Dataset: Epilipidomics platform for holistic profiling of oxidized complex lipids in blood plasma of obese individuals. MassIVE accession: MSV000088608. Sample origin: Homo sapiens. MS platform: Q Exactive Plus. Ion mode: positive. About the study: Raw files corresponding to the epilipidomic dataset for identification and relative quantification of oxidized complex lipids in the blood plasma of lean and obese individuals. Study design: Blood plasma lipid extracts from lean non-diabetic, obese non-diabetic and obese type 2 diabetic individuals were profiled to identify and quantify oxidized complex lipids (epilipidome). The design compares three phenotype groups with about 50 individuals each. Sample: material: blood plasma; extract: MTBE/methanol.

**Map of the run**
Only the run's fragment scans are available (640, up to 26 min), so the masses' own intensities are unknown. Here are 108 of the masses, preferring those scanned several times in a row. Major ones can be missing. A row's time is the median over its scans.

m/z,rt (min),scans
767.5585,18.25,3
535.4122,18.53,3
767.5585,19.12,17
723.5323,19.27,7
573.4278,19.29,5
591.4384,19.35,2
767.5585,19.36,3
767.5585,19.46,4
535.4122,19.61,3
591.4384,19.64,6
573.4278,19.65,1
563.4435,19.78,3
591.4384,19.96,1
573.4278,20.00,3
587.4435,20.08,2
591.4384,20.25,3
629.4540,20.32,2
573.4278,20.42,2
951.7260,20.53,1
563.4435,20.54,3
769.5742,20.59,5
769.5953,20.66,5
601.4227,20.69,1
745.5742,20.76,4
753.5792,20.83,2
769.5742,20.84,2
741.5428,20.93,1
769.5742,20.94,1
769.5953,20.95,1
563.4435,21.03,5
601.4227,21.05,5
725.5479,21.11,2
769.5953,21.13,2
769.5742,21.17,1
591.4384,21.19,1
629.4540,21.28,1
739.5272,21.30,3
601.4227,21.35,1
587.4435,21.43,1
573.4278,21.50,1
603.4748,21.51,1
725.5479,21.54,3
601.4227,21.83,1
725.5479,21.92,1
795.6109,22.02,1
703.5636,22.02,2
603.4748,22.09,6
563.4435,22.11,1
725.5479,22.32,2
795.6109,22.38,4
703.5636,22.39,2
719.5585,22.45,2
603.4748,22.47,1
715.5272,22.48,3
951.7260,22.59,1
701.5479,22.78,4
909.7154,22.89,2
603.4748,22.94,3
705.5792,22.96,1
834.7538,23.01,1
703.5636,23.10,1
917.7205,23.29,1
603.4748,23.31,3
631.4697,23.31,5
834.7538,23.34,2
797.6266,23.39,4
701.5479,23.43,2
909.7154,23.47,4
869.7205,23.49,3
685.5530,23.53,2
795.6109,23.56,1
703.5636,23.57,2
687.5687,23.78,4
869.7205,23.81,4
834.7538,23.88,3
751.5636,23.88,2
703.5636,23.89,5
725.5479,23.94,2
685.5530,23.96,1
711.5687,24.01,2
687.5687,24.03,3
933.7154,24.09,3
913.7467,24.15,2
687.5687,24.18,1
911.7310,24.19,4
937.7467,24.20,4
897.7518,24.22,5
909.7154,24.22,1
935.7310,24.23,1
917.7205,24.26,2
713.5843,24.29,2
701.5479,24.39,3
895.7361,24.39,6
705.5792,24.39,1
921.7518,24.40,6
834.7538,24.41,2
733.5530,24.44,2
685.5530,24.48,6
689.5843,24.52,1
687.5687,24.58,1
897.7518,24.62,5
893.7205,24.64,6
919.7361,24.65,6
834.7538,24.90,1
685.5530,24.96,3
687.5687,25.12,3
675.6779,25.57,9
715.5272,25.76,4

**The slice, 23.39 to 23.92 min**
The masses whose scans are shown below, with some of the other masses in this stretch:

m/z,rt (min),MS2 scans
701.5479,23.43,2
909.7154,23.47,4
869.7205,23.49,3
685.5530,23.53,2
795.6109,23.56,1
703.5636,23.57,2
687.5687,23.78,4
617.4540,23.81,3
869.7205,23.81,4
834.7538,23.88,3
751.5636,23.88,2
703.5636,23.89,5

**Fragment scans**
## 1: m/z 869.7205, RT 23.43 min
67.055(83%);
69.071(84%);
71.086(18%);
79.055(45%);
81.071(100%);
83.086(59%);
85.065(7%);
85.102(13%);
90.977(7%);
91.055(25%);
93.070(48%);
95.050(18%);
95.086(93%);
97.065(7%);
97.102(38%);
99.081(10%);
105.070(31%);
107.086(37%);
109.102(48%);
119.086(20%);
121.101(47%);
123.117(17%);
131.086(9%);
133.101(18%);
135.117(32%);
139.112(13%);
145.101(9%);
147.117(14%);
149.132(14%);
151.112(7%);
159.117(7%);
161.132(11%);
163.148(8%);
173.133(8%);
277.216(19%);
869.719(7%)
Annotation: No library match. Formula: undetermined. Fragments with one fitting formula: 109.102 C8H13+, 95.086 C7H11+, 93.070 C7H9+, 83.086 C6H11+, 81.071 C6H9+.

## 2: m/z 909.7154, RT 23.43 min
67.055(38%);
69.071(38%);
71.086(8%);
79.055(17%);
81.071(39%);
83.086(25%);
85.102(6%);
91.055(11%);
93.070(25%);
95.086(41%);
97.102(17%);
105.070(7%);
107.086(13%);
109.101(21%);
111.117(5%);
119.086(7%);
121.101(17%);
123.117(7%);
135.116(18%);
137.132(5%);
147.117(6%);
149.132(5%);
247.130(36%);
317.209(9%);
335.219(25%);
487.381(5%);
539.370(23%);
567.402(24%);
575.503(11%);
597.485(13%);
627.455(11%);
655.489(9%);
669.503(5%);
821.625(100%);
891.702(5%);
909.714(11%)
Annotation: Ion formula probably C55H98NaO8+.

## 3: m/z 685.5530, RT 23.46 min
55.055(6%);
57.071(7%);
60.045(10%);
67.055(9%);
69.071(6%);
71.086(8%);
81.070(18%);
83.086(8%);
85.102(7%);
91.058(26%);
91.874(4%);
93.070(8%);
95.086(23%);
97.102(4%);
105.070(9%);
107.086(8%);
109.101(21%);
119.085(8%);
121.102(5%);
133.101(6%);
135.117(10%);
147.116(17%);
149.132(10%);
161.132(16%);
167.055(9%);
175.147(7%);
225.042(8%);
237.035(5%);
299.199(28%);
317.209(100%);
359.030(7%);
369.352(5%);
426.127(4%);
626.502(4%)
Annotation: Ion formula probably C45H74NaO3+.

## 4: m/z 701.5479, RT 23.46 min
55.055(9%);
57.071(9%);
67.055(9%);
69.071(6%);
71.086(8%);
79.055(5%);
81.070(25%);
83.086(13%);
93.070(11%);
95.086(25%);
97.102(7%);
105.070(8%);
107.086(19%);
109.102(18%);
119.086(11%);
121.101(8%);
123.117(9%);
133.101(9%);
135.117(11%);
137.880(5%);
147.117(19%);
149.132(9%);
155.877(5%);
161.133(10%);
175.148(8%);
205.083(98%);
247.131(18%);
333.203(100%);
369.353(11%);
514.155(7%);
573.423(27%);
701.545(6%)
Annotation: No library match. Formula: undetermined. Fragments with one fitting formula: 109.102 C8H13+, 107.086 C8H11+, 95.086 C7H11+, 83.086 C6H11+, 81.070 C6H9+.

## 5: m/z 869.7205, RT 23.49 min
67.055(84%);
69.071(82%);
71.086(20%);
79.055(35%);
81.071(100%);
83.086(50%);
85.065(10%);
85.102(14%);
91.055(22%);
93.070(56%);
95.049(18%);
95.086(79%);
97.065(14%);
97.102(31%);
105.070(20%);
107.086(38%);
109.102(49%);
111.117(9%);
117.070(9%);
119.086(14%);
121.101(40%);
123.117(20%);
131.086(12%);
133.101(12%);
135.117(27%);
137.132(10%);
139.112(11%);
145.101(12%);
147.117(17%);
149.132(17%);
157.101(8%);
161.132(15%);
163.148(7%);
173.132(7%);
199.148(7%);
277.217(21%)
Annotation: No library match. Formula: undetermined. Fragments with one fitting formula: 95.086 C7H11+, 93.070 C7H9+, 83.086 C6H11+, 81.071 C6H9+, 69.071 C5H9+.

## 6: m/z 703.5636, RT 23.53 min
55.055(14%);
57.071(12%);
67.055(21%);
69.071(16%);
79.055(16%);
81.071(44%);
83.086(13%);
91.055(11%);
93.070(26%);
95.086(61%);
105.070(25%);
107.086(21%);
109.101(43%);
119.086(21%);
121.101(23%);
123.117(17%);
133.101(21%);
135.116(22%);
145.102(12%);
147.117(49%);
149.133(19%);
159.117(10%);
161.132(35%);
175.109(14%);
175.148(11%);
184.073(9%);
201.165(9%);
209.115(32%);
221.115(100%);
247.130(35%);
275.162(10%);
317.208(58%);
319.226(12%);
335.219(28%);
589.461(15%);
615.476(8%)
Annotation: Ion formula probably C45H76NaO4+. This ion alone may not settle the call.

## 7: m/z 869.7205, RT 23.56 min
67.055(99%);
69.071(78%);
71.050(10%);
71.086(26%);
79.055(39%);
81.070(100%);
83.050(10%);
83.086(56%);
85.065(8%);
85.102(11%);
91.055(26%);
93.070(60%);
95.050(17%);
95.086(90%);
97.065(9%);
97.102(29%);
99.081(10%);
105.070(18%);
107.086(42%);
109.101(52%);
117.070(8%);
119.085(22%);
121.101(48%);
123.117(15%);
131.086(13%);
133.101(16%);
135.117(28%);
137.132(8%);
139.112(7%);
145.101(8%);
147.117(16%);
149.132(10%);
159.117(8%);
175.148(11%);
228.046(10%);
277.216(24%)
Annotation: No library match. Formula: undetermined. Fragments with one fitting formula: 95.086 C7H11+, 93.070 C7H9+, 81.070 C6H9+, 69.071 C5H9+, 67.055 C5H7+.

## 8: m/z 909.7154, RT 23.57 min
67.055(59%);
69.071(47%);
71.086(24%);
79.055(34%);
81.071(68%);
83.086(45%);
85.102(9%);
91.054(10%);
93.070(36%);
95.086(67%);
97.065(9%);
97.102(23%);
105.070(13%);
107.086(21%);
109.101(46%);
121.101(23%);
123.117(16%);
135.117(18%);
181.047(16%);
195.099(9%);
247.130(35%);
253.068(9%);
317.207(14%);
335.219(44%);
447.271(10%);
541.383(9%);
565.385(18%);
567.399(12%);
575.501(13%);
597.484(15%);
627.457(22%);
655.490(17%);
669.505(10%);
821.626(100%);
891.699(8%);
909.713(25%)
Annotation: Ion formula probably C55H98NaO8+.

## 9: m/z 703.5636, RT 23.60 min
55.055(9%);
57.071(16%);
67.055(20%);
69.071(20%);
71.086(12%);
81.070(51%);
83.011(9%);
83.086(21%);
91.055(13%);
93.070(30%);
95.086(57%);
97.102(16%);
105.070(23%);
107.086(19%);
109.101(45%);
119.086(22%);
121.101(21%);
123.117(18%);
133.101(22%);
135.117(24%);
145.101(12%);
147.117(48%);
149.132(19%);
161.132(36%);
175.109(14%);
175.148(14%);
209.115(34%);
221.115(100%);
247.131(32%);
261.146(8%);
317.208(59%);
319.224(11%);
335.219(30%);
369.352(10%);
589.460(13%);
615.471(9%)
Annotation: Ion formula probably C45H76NaO4+. This ion alone may not settle the call.

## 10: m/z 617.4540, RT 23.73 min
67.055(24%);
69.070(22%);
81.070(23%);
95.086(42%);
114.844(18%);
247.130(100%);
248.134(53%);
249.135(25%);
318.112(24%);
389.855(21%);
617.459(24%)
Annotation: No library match. Formula: undetermined. Fragments with one fitting formula: 95.086 C7H11+, 81.070 C6H9+, 69.070 C5H9+, 67.055 C5H7+.

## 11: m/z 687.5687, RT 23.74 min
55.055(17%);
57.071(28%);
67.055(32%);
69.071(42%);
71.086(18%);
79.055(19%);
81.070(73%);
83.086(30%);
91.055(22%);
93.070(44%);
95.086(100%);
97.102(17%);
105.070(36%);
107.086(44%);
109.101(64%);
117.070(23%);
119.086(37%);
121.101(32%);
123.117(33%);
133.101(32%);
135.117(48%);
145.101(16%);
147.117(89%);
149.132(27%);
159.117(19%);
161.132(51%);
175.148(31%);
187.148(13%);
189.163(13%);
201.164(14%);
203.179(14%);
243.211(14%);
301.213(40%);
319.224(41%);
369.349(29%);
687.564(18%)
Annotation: Ion formula probably C45H76NaO3+. This scan alone may not settle the call.

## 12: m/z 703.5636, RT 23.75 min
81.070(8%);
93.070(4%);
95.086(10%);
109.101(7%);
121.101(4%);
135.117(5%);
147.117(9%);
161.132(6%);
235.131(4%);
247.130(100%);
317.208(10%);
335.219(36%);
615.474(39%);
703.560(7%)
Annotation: Ion formula probably C45H76NaO4+.

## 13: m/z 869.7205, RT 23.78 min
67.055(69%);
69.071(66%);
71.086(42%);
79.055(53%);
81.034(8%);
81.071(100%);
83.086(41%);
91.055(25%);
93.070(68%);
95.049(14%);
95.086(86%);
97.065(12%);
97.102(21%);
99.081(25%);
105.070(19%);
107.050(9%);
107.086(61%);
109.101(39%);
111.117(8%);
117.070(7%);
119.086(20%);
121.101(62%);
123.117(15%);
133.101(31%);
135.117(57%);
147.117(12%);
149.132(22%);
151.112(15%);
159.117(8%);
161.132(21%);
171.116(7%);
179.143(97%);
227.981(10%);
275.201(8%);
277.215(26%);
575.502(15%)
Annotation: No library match. Formula: undetermined. Fragments with one fitting formula: 95.086 C7H11+, 93.070 C7H9+, 81.071 C6H9+, 69.071 C5H9+, 67.055 C5H7+.

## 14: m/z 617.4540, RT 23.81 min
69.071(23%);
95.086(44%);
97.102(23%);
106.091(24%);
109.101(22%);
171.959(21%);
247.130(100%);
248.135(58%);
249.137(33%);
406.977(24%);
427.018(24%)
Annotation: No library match. Formula: undetermined. Fragments with one fitting formula: 109.101 C8H13+, 97.102 C7H13+, 95.086 C7H11+.

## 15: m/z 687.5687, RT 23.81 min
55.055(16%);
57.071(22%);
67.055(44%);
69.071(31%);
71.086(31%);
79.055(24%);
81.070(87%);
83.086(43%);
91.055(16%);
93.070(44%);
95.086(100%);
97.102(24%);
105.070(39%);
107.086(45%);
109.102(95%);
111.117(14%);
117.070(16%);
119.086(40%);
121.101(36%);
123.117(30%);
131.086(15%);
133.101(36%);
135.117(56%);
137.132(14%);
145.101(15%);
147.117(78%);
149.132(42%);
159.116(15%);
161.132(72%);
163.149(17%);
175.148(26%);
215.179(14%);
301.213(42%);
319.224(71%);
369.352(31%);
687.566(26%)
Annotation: Ion formula probably C45H76NaO3+. This scan alone may not settle the call.

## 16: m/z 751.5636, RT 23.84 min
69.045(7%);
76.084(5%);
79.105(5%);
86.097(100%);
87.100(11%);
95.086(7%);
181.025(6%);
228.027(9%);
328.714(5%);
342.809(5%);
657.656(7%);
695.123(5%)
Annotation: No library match. Formula: undetermined. Fragments with one fitting formula: 95.086 C7H11+, 86.097 C5H12N+, 69.045 C3H5N2+. Possible markers: 86.097 (leucine or isoleucine immonium).

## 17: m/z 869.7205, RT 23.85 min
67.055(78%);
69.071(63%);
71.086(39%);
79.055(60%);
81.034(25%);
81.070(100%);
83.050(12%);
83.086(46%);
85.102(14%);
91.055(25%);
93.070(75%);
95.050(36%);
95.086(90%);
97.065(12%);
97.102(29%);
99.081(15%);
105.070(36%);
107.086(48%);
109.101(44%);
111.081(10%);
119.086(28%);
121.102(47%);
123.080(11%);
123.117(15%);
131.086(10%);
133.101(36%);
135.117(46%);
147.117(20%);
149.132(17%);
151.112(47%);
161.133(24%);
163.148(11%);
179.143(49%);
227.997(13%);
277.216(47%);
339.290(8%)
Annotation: Ion formula probably C53H98NaO7+. This spectrum alone may not be enough to confirm it.

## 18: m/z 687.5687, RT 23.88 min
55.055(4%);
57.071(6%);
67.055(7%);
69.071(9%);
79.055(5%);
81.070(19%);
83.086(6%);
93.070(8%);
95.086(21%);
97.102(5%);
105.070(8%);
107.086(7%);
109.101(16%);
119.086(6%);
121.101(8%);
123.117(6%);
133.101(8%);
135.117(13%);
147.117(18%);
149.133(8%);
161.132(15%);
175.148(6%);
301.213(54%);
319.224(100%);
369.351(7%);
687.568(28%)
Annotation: Ion formula probably C45H76NaO3+.

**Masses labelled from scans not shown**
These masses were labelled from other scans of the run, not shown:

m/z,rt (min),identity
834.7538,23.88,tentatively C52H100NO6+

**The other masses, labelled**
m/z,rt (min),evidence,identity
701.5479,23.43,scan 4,not assigned
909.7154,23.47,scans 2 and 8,tentatively C55H98NaO8+
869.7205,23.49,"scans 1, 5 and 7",not assigned
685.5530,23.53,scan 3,tentatively C45H74NaO3+
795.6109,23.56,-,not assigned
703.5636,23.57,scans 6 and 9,tentatively C45H76NaO4+
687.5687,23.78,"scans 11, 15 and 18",tentatively C45H76NaO3+
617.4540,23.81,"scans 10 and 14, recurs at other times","not assigned (perhaps background, or a peak's tail)"
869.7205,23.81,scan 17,tentatively C53H98NaO7+
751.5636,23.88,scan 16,not assigned
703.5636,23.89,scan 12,tentatively C45H76NaO4+